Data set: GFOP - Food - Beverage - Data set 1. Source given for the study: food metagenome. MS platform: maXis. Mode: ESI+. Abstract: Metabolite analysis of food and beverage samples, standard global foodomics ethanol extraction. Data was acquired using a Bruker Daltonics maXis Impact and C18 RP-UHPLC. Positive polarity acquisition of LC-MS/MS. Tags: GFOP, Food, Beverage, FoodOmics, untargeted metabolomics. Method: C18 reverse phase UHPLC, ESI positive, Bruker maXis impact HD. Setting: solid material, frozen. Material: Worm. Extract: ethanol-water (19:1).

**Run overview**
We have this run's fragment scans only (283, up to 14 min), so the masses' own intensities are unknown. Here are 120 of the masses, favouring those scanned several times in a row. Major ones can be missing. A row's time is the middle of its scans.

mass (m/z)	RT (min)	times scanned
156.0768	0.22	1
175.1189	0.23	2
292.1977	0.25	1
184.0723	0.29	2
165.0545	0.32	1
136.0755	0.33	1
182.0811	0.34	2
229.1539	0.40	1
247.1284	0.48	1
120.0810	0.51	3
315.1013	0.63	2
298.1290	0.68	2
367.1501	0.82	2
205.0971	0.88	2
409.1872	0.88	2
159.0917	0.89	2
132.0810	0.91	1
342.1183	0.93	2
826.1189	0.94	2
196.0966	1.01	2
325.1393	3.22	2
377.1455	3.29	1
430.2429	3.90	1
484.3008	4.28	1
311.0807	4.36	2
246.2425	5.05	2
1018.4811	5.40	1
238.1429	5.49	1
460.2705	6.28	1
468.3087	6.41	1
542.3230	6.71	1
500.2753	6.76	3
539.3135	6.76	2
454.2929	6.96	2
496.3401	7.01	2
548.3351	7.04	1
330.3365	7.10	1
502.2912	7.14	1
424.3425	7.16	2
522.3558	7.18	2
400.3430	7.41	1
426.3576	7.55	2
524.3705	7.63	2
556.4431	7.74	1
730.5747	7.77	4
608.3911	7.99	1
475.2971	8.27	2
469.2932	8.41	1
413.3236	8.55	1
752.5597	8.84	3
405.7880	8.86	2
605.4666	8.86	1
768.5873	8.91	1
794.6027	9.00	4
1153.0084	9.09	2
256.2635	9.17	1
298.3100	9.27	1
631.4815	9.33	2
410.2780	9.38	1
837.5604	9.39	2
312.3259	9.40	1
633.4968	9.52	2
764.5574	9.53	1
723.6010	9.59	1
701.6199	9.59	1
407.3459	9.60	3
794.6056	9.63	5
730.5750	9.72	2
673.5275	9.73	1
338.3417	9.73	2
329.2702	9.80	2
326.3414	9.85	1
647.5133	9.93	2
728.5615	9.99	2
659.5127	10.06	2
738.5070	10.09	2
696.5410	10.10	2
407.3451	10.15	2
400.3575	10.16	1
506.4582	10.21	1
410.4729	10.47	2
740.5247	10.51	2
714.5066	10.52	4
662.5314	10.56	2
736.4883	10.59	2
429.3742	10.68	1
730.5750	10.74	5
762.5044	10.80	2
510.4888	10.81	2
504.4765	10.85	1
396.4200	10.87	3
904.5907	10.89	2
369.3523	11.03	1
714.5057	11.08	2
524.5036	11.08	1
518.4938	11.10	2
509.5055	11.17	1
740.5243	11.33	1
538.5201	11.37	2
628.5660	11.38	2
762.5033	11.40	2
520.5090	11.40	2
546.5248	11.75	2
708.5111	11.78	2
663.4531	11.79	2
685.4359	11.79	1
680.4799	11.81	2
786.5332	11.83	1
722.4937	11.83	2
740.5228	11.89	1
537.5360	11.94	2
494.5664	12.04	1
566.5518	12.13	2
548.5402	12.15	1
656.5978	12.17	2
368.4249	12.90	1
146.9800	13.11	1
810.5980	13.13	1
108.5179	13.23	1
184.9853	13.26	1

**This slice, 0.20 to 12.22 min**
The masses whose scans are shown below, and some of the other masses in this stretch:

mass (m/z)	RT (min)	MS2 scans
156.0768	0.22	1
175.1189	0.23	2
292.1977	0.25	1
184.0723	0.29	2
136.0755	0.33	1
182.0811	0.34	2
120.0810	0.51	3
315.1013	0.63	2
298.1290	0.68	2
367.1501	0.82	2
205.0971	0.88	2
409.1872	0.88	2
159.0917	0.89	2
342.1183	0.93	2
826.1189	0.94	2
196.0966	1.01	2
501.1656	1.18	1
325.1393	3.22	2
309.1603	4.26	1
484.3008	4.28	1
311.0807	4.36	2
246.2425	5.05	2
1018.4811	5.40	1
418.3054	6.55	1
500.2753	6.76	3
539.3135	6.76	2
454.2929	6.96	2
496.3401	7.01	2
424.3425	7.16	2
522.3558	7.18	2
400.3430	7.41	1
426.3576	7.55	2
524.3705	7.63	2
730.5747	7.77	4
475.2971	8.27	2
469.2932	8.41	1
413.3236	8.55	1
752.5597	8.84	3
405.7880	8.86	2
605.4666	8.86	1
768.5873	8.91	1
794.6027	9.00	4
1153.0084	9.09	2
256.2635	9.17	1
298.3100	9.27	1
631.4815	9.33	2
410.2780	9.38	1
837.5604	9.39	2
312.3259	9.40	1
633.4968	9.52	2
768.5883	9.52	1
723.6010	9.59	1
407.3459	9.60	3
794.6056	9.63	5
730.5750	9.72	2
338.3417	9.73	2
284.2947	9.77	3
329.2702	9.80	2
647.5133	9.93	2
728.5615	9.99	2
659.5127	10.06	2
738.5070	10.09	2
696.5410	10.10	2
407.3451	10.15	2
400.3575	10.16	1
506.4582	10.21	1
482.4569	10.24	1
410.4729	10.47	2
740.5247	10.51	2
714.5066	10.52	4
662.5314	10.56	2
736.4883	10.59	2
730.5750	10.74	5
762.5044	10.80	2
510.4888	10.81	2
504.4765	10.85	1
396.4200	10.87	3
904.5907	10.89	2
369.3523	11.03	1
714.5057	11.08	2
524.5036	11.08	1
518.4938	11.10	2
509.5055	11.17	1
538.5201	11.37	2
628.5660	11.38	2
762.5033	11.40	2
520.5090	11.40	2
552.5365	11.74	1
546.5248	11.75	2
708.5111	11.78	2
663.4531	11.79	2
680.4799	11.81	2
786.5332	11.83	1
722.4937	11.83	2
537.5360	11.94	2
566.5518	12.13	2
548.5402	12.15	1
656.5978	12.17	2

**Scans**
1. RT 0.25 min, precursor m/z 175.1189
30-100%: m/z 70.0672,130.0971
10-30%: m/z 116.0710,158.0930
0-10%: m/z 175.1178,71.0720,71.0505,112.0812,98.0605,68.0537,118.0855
Likely Arginine, NC(N)=NCCCC(N)C(=O)O (C6H14N4O2, [M+H]+). Much of the strong signal is not assigned to this ion.

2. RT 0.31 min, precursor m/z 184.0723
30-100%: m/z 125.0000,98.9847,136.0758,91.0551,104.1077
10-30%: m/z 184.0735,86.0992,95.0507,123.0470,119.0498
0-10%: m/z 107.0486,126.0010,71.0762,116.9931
Losses from the precursor: C3H9N to 125.0000. Small ions: 136.0758 C8H10NO+, 104.1077 C5H14NO+. Often a marker: 136.0758 (tyrosine immonium), 104.1077 (choline); isomers are possible. No formula scored well. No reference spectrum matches.

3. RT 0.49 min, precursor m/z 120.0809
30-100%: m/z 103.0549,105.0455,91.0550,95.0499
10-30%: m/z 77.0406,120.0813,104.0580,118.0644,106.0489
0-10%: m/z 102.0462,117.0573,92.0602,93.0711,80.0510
Ion formula C8H10N+; adduct and structure open. A better scan would help confirm this.

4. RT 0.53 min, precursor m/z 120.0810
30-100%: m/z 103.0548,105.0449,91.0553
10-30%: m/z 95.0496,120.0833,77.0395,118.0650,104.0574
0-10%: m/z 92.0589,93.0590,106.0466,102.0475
Ion formula C8H10N+; adduct and structure open. A better scan would help confirm this.
Fragment ions: 103.0548 = C8H7+ (NH3 lost); 91.0553 = C7H7+ (CH3N lost); 77.0395 = C6H5+ (C2H5N lost)

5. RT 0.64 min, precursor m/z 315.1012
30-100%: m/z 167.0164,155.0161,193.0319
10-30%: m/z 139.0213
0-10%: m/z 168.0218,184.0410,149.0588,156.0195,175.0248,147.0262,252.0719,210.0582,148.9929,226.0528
Tentative composition C13H19N2O5S+.
Fragment ions: 210.0582 = C10H12NO2S+; 193.0319 = C10H9O2S+; 167.0164 = C8H7O2S+; 155.0161 = C7H7O2S+; 147.0262 = C9H7S+; 139.0213 = C7H7OS+
Structure candidates for C13H18N2O5S [M+H]+, most likely first: CC(=O)NCCc1cc(O)c(O)c(SCC(N)C(=O)O)c1 (in silico), p=15%; not listed, p=85%

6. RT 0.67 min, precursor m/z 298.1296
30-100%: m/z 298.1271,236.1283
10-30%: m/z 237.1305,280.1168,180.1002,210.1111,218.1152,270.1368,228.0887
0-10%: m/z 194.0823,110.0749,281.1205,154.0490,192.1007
Tentative composition C14H20NO6+. A better scan would help confirm this.
Fragment ions: 298.1271 = C14H20NO6+ precursor; 236.1283 = C13H18NO3+ (CH2O3 lost); 194.0823 = C10H12NO3+
Structure candidates for C14H19NO6 [M+H]+, most likely first: O=C(O)C(Cc1ccccc1)NCC1(O)OCC(O)C1O, p=18%; O=CC(NC(Cc1ccccc1)C(=O)O)C(O)C(O)CO (in silico), p=3%; not listed, p=79%

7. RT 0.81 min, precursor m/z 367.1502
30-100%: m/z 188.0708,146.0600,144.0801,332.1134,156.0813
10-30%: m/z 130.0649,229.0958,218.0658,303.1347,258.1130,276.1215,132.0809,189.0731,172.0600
Likely 1-beta-D-Glucopyranosyl-L-tryptophan, NC(Cc1cn(C2OC(CO)C(O)C(O)C2O)c2ccccc12)C(=O)O (C17H22N2O7, [M+H]+). Likely class: Nucleoside and nucleotide analogues.
Fragment ions: 332.1134 = C17H18NO6+ (H2O + NH3 lost); 303.1347 = C16H19N2O4+ (CH2O2 + H2O lost); 258.1130 = C15H16NO3+; 218.0658 = C8H12NO6+; 188.0708 = C11H10NO2+; 172.0600 = C7H10NO4+; 156.0813 = C11H10N+; 146.0600 = C9H8NO+; 144.0801 = C10H10N+; 132.0809 = C9H10N+; 130.0649 = C9H8N+ indolylmethyl (quinolinium)
Structure candidates for C17H22N2O7 [M+H]+, most likely first: 1-beta-D-Glucopyranosyl-L-tryptophan, NC(Cc1cn(C2OC(CO)C(O)C(O)C2O)c2ccccc12)C(=O)O, p=71%; Tryptophan 2-C-mannoside, NC(Cc1c(C2OC(CO)C(O)C(O)C2O)[nH]c2ccccc12)C(=O)O, p=9%; not listed, p=20%

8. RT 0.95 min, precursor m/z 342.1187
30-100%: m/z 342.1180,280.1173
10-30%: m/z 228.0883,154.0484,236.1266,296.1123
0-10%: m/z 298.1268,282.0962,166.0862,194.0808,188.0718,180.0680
Tentative composition C15H20NO8+. A better scan would help confirm this.

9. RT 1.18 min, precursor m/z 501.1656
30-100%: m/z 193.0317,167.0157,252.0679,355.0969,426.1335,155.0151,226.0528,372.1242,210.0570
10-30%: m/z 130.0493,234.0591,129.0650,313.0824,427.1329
Losses from the precursor: C2H5NO2 to 426.1335, C5H7NO3 to 372.1242. Tentative formulas, best first: C20H29N4O9S+, score 0.08. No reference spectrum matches.

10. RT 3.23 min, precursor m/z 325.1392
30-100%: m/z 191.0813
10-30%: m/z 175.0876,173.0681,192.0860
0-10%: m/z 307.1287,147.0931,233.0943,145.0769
Likely Quinoxalinedione + 2Methyl +, Cc1cc2[nH]c(=O)c(=O)n(CC(O)C(O)C(O)CO)c2cc1C (C15H20N2O6, [M+H]+). Likely class: Diazanaphthalenes.
Fragment ions: 307.1287 = C15H19N2O5+ (H2O lost); 191.0813 = C10H11N2O2+ (piece *n1c(=O)c(=O)[nH]c2cc(C)c(C)cc21); 175.0876 = C10H11N2O+
Structure candidates for C15H20N2O6 [M+H]+, most likely first: Quinoxalinedione + 2Methyl +, Cc1cc2[nH]c(=O)c(=O)n(CC(O)C(O)C(O)CO)c2cc1C, p=79%; Cc1cc2[nH]c(=O)c(=O)[nH]c2c(CC(O)C(O)C(O)CO)c1C, p=5%; not listed, p=16%

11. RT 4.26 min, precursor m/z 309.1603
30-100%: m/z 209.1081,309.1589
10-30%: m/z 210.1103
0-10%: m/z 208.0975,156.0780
Likely formula C19H20N2O2 ([M+H]+, ion C19H21N2O2+).
Fragment ions: 309.1589 = C19H21N2O2+ precursor; 209.1081 = C14H13N2+
Structure candidates for C19H20N2O2 [M+H]+, most likely first: 5-(2-methyl-3-pyridin-3-ylindol-1-yl)pentanoic acid, Cc1c(-c2cccnc2)c2ccccc2n1CCCCC(=O)O, p=35%; Cc1cccc(-c2nc3ccccc3n2C(C(=O)O)C(C)C)c1, p=5%; Cc1ccc(-c2nc3ccccc3n2C(C(=O)O)C(C)C)cc1, p=4%; not listed, p=56%

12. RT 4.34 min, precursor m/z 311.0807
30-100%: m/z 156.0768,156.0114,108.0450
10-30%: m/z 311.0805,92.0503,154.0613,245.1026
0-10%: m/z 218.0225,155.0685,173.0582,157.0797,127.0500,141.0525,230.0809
Likely Sulfadimethoxine, COc1cc(NS(=O)(=O)c2ccc(N)cc2)nc(OC)n1 (C12H14N4O4S, [M+H]+). Likely class: Benzene and substituted derivatives.
Fragment ions: 311.0805 = C12H15N4O4S+ precursor; 245.1026 = C12H13N4O2+ (H2O2S lost); 218.0225 = C6H8N3O4S+ (piece *S(=O)(=O)Nc1cc(OC)nc(OC)n1); 156.0768 = C6H10N3O2+ (piece *Nc1cc(OC)nc(OC)n1); 156.0114 = C6H6NO2S+ (piece *S(=O)(=O)c1ccc(N)cc1); 154.0613 = C6H8N3O2+ (piece *Nc1cc(OC)nc(OC)n1); 127.0500 = C5H7N2O2+; 108.0450 = C6H6NO+; 92.0503 = C6H6N+ (piece *c1ccc(N)cc1)
Structure candidates for C12H14N4O4S [M+H]+, most likely first: Sulfadimethoxine, COc1cc(NS(=O)(=O)c2ccc(N)cc2)nc(OC)n1, p=79%; sulphamoprine, COc1cc(OC)nc(NS(=O)(=O)c2ccc(N)cc2)n1, p=9%; Sulfadoxine, COc1ncnc(NS(=O)(=O)c2ccc(N)cc2)c1OC, p=5%; not listed, p=7%

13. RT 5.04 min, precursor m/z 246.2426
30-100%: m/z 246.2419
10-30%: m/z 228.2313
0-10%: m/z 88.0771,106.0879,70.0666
Ion formula C14H32NO2+; adduct and structure open. A better scan would help confirm this.

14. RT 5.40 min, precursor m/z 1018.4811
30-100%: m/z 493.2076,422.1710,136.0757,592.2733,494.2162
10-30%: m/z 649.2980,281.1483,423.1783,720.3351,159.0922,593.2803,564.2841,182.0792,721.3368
Small ions: 159.0922 C10H11N2+, 136.0757 C8H10NO+. Often a marker: 159.0922 (tryptophan immonium), 136.0757 (tyrosine immonium); isomers are possible. No formula scored well. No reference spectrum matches.

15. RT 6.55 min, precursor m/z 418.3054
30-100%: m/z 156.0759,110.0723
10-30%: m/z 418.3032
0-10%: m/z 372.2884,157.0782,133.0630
Likely formula C24H39N3O3 ([M+H]+, ion C24H40N3O3+).

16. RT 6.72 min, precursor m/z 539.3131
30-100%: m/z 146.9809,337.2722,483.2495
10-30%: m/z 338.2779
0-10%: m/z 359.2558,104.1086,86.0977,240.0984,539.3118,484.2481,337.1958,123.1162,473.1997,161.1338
Tentative composition C29H48O7P+. This ion alone may not settle the call.

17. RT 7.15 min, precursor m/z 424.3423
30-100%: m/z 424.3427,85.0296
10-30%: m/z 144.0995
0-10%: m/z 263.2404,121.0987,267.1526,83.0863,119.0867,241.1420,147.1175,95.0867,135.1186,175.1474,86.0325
Ion formula C25H46NO4+; adduct and structure open. A better scan would help confirm this.

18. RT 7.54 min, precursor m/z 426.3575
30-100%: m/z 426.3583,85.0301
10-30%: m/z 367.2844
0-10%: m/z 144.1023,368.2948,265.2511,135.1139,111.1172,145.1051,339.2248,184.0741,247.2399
Ion formula C25H48NO4+; adduct and structure open. A better scan would help confirm this.

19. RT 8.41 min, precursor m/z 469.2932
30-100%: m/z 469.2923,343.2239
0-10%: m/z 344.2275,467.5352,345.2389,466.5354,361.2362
Tentative composition C27H42NaO5+.
Fragment ions: 469.2923 = C27H42NaO5+ precursor; 343.2239 = C20H32NaO3+
Structure candidates for C27H42O5 [M+Na]+, most likely first: CC(C)CCCC(C)C1CCC2C(=CC(=O)OC3(C)CCC(O)CC3=O)C(=O)CCC21C, p=10%; trihydroxy-24-oxocalciol, C=C1C(=CC=C2CCCC3(C)C2CCC3C(C)CC(O)C(=O)C(C)(C)O)CC(O)CC1O, p=4%; not listed, p=86%

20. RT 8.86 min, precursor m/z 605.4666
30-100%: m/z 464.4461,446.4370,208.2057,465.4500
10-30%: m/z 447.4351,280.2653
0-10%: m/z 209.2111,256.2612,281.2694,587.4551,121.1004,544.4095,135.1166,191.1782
Tentatively the lipid PE-Cer 30:1;O2 (C32H65N2O6P, [M+H]+).
Fragment ions: 587.4551 = C32H64N2O5P+ (H2O lost); 464.4461 = C30H58NO2+; 446.4370 = C30H56NO+; 208.2057 = C14H26N+; 135.1166 = C10H15+; 121.1004 = C9H13+

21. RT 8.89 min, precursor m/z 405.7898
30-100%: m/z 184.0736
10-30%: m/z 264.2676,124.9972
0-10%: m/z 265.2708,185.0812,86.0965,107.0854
Small ions: 107.0854 C8H11+, 86.0965 C5H12N+. No formula scored well. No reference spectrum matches.

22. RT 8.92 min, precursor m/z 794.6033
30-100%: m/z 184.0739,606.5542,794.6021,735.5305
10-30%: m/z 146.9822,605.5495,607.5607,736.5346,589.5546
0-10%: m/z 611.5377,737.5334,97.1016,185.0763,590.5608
Losses from the precursor: C3H9N to 735.5305. No formula scored well. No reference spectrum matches. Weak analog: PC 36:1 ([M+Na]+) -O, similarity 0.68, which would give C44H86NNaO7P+.

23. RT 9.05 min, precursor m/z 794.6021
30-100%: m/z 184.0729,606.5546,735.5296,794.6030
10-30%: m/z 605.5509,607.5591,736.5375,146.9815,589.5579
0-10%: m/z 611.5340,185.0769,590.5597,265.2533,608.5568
Losses from the precursor: C3H9N to 735.5296. No formula scored well. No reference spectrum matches. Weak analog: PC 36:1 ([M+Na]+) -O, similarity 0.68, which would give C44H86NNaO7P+.

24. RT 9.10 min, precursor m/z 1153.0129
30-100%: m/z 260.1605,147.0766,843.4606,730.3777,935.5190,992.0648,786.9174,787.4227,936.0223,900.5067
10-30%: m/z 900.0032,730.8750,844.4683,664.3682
Small ions: 147.0766 C5H11N2O3+. No formula scored well. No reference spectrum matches.

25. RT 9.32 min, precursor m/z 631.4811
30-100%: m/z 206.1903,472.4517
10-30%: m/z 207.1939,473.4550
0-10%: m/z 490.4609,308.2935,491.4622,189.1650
Probably PE-Cer 32:2;O2, C34H67N2O6P, as [M+H]+.
Fragment ions: 490.4609 = C32H60NO2+; 472.4517 = C32H58NO+; 206.1903 = C14H24N+

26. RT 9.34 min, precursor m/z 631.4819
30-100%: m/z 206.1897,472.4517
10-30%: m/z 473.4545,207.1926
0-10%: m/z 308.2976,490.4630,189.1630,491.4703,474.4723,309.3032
Probably PE-Cer 32:2;O2, C34H67N2O6P, as [M+H]+.
Fragment ions: 490.4630 = C32H60NO2+; 472.4517 = C32H58NO+; 206.1897 = C14H24N+

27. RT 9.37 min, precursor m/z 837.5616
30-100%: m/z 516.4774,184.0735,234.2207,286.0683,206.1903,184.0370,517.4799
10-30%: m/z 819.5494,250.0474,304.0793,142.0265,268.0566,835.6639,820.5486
Losses from the precursor: H2O to 819.5494. No formula scored well. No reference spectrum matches.

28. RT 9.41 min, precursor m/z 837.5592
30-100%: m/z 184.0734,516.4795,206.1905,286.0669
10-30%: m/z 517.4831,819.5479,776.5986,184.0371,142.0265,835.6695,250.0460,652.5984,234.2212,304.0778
Losses from the precursor: H2O to 819.5479. No formula scored well. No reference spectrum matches.

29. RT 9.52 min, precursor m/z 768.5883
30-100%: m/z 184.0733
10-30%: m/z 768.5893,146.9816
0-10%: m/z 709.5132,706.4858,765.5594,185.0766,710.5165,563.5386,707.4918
Probably PC O-36:4, C44H82NO7P, as [M+H]+. A better scan would help confirm this.
Fragment ions: 768.5893 = C44H83NO7P+ precursor; 184.0733 = C5H15NO4P+

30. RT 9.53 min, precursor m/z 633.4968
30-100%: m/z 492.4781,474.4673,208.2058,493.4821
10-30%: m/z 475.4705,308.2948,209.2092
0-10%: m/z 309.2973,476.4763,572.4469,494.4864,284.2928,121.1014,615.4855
Probably PE-Cer 32:1;O2, C34H69N2O6P, as [M+H]+.
Fragment ions: 615.4855 = C34H68N2O5P+ (H2O lost); 572.4469 = C32H63NO5P+ (C2H7NO lost); 492.4781 = C32H62NO2+; 474.4673 = C32H60NO+; 308.2948 = C20H38NO+; 208.2058 = C14H26N+; 121.1014 = C9H13+

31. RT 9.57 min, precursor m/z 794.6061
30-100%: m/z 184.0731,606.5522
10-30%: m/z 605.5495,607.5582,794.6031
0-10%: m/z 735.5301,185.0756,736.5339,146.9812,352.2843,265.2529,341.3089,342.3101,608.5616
Tentatively the lipid PC O-38:5 (C46H84NO7P, [M+H]+). This ion alone may not settle the call.
Fragment ions: 794.6031 = C46H85NO7P+ precursor; 735.5301 = C43H76O7P+ (C3H9N lost); 605.5495 = C39H73O4+; 184.0731 = C5H15NO4P+

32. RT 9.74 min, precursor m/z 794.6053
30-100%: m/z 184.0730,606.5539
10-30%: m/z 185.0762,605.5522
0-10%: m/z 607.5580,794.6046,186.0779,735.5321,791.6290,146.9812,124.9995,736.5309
Tentative composition C46H85NO7P+. This ion alone may not settle the call.
Fragment ions: 794.6046 = C46H85NO7P+ precursor; 735.5321 = C43H76O7P+ (C3H9N lost); 605.5522 = C39H73O4+; 184.0730 = C5H15NO4P+

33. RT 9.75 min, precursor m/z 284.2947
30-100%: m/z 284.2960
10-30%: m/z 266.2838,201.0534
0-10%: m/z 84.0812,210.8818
Likely formula C18H37NO ([M+H]+, ion C18H38NO+).
Fragment ions: 284.2960 = C18H38NO+ precursor; 266.2838 = C18H36N+ (H2O lost); 84.0812 = C5H10N+

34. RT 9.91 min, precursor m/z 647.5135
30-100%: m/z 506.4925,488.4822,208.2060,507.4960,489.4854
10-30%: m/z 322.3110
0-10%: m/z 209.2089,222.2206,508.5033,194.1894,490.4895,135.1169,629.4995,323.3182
Tentatively the lipid PE-Cer 33:1;O2 (C35H71N2O6P, [M+H]+).
Fragment ions: 506.4925 = C33H64NO2+; 488.4822 = C33H62NO+; 322.3110 = C21H40NO+; 208.2060 = C14H26N+; 135.1169 = C10H15+

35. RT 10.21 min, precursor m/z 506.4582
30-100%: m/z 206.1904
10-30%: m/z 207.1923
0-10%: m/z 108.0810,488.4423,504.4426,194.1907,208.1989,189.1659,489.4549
Tentatively the lipid Cer 32:3;O2 (C32H59NO3, [M+H]+).
Fragment ions: 206.1904 = C14H24N+; 108.0810 = C7H10N+

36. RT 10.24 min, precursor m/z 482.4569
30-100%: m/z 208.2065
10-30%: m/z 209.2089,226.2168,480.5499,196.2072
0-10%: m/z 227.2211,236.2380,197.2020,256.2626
Probably Cer 30:1;O2, C30H59NO3, as [M+H]+.
Fragment ions: 226.2168 = C14H28NO+; 208.2065 = C14H26N+; 196.2072 = C13H26N+

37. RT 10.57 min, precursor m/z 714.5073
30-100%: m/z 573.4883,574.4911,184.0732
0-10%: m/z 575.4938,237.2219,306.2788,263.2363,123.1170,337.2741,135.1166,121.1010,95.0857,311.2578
Ion formula C39H73NO8P+; adduct and structure open. Likely class: Glycerophospholipids.
Fragment ions: 573.4883 = C37H65O4+; 306.2788 = C20H36NO+; 237.2219 = C16H29O+; 184.0732 = C5H15NO4P+

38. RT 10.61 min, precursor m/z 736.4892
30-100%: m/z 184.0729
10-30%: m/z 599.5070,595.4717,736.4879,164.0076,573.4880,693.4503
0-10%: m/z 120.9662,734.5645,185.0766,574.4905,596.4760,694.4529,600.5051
Ion formula C39H72NNaO8P+; adduct and structure open. Likely class: Glycerophospholipids. This ion alone may not settle the call.
Fragment ions: 736.4879 = C39H72NNaO8P+ precursor; 693.4503 = C37H67NaO8P+ (C2H5N lost); 164.0076 = C2H8NNaO4P+

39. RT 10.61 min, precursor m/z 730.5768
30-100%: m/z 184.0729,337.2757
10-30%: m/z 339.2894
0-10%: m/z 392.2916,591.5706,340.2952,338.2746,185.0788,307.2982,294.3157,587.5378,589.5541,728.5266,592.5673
Ion formula C41H81NO7P+; adduct and structure open. Likely class: Glycerophospholipids.
Fragment ions: 591.5706 = C39H75O3+; 589.5541 = C39H73O3+; 392.2916 = C20H43NO4P+; 339.2894 = C21H39O3+; 294.3157 = C20H40N+; 184.0729 = C5H15NO4P+

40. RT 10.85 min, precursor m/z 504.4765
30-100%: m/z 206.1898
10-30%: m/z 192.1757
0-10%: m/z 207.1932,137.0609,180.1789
Tentative formulas, best first: C33H62NO2+, score 0.39. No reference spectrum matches.

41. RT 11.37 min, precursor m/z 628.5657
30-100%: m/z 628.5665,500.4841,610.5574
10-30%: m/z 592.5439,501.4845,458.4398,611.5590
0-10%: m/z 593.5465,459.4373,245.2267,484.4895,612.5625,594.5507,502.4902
Losses from the precursor: H2O to 610.5574, 2 H2O to 592.5439. Tentative formulas, best first: C41H74NO3+, score 0.93. If right, neutral C41H73NO3, [M+H]+. Assuming C41H74NO3+: assigned ions: 610.5574 C41H72NO2+, 592.5439 C41H70NO+, 500.4841 C34H62NO+, 484.4895 C34H62N+, 245.2267 C18H29+. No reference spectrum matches.

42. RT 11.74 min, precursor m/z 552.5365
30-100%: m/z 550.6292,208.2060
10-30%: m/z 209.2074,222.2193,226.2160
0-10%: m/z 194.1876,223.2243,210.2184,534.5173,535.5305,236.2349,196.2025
Tentative composition C35H70NO3+. A better scan would help confirm this.

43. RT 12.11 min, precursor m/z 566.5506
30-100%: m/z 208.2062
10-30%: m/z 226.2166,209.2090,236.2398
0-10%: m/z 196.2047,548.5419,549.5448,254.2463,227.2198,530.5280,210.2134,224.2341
Likely formula C36H71NO3 ([M+H]+, ion C36H72NO3+). Likely class: Sphingolipids. A better scan would help confirm this.
Fragment ions: 548.5419 = C36H70NO2+ (H2O lost); 226.2166 = C14H28NO+; 208.2062 = C14H26N+

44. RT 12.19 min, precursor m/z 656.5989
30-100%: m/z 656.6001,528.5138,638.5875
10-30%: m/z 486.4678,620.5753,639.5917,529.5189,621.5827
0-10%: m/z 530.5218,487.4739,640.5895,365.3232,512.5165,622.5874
Tentatively the lipid Cer 43:5;O2 (C43H77NO3, [M+H]+). A better scan would help confirm this.
Fragment ions: 656.6001 = C43H78NO3+ precursor; 638.5875 = C43H76NO2+ (H2O lost); 621.5827 = C43H75NO+•; 620.5753 = C43H74NO+ (2 H2O lost); 528.5138 = C36H66NO+; 486.4678 = C33H60NO+

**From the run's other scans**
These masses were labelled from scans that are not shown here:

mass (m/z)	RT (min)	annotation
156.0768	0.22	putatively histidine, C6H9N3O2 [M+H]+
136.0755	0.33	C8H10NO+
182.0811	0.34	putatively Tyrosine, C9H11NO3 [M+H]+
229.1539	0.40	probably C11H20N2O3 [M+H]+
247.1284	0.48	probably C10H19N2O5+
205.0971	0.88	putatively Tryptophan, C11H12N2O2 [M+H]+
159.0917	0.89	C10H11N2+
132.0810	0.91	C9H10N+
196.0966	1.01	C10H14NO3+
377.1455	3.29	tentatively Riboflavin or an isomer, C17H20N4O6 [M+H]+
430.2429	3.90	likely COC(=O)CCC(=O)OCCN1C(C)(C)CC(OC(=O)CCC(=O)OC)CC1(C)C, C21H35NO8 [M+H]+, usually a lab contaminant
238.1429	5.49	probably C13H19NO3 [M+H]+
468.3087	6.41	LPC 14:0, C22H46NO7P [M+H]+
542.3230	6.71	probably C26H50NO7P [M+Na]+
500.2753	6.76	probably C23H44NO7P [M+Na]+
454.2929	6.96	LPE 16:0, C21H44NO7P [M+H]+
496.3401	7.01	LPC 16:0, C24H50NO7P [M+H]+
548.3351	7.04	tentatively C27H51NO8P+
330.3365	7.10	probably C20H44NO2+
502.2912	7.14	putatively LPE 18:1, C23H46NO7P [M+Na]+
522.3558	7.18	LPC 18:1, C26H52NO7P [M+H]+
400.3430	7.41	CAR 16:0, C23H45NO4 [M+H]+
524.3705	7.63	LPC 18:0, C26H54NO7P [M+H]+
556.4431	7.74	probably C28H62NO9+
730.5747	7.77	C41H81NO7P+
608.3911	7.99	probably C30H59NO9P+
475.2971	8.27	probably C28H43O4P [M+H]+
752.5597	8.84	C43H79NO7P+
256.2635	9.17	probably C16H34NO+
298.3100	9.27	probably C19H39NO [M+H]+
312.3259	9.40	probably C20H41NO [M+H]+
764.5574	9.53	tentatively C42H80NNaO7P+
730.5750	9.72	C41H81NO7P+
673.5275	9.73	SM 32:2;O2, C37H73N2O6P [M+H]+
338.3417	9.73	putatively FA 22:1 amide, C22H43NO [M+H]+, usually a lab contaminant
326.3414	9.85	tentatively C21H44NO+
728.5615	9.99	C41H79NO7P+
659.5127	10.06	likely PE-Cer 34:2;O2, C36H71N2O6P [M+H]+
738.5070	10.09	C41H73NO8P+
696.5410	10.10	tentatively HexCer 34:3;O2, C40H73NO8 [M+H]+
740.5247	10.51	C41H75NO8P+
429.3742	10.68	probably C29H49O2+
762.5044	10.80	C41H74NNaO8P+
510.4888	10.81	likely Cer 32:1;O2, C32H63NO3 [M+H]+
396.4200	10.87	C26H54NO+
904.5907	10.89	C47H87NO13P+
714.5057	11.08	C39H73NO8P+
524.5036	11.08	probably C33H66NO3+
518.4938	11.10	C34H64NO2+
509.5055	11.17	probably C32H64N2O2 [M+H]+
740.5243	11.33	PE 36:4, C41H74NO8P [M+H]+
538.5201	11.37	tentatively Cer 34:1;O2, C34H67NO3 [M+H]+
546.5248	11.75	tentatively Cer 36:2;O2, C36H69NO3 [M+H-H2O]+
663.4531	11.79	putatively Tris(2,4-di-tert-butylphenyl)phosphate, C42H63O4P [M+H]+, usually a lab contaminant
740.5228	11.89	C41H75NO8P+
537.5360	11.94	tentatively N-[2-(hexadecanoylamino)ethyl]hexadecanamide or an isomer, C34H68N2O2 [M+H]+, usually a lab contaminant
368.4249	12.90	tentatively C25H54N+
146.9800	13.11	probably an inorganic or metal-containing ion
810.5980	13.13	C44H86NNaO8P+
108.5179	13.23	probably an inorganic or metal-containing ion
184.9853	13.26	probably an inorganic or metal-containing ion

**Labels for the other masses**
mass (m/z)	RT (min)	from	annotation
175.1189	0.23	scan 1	likely Arginine, C6H14N4O2 [M+H]+ (the spectrum may be mixed)
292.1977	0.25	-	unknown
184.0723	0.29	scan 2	unknown
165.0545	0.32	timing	probably [M+H-NH3]+ of the molecule that gives 182.0811 (putatively Tyrosine)
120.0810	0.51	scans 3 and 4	probably C8H10N+
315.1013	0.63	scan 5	tentatively C13H19N2O5S+
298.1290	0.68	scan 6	tentatively C14H20NO6+
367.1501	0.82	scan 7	likely 1-beta-D-Glucopyranosyl-L-tryptophan, C17H22N2O7 [M+H]+
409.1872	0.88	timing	probably [2M+H]+ of the molecule that gives 205.0971 (putatively Tryptophan)
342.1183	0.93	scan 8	tentatively C15H20NO8+
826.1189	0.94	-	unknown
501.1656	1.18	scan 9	unknown
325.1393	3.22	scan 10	likely Quinoxalinedione + 2Methyl +, C15H20N2O6 [M+H]+
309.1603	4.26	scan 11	probably C19H20N2O2 [M+H]+
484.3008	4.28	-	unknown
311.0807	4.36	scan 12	likely Sulfadimethoxine, C12H14N4O4S [M+H]+, often an added standard
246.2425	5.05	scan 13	probably C14H32NO2+
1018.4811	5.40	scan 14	unknown
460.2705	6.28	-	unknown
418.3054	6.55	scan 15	probably C24H39N3O3 [M+H]+
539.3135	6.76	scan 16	tentatively C29H48O7P+
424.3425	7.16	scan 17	probably C25H46NO4+
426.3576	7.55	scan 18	probably C25H48NO4+
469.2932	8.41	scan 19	tentatively C27H42NaO5+
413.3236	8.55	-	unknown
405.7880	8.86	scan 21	unknown
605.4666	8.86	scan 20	tentatively PE-Cer 30:1;O2, C32H65N2O6P [M+H]+
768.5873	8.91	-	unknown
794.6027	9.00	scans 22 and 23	unknown
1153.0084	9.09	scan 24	unknown
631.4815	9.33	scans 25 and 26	likely PE-Cer 32:2;O2, C34H67N2O6P [M+H]+
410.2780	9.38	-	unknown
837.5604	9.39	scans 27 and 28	unknown
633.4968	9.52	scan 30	likely PE-Cer 32:1;O2, C34H69N2O6P [M+H]+
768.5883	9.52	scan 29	likely PC O-36:4, C44H82NO7P [M+H]+
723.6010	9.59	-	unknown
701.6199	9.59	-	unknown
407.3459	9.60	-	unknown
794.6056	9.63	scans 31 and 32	tentatively PC O-38:5, C46H84NO7P [M+H]+
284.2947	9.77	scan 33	probably C18H37NO [M+H]+
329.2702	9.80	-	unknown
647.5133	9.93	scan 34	tentatively PE-Cer 33:1;O2, C35H71N2O6P [M+H]+
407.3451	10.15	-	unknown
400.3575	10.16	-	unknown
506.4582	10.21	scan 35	tentatively Cer 32:3;O2, C32H59NO3 [M+H]+
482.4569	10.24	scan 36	likely Cer 30:1;O2, C30H59NO3 [M+H]+
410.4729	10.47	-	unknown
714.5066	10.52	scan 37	C39H73NO8P+
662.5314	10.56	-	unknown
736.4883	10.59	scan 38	probably C39H72NNaO8P+
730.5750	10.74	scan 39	C41H81NO7P+
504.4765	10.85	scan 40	unknown
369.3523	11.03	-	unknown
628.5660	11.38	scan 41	unknown
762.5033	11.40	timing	probably [M+Na]+ of the molecule that gives 740.5243 (PE 36:4)
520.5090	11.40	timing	probably [M+H-H2O]+ of the molecule that gives 538.5201 (tentatively Cer 34:1;O2)
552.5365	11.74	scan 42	tentatively C35H70NO3+
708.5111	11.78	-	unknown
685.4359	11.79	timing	probably [M+Na]+ of the molecule that gives 663.4531 (putatively Tris(2,4-di-tert-butylphenyl)phosphate), usually a lab contaminant
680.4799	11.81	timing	probably [M+NH4]+ of the molecule that gives 663.4531 (putatively Tris(2,4-di-tert-butylphenyl)phosphate), usually a lab contaminant
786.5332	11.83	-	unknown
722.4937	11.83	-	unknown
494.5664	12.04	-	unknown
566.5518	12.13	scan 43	probably C36H71NO3 [M+H]+
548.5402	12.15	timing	probably [M+H-H2O]+ of the molecule that gives 566.5518 (C36H71NO3)
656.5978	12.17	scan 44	tentatively Cer 43:5;O2, C43H77NO3 [M+H]+

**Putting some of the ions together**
- At 0.34 min, 2 masses probably come from one molecule, putatively Tyrosine (C9H11NO3): 182.0811 [M+H]+ and 165.0545 [M+H-NH3]+.
- At 0.88 min, 2 masses probably come from one molecule, putatively Tryptophan (C11H12N2O2): 205.0971 [M+H]+ and 409.1872 [2M+H]+.
- At 11.33 min, 2 masses probably come from one molecule, PE 36:4 (C41H74NO8P): 740.5243 [M+H]+ and 762.5033 [M+Na]+.
- At 11.37 min, 2 masses probably come from one molecule, tentatively Cer 34:1;O2 (C34H67NO3): 538.5201 [M+H]+ and 520.5090 [M+H-H2O]+.
- At 11.79 min, 3 masses probably come from one molecule, putatively Tris(2,4-di-tert-butylphenyl)phosphate (C42H63O4P), usually a lab contaminant: 663.4531 [M+H]+, 685.4359 [M+Na]+ and 680.4799 [M+NH4]+.
- At 12.13 min, 2 masses probably come from one molecule, C36H71NO3: 566.5518 [M+H]+ and 548.5402 [M+H-H2O]+.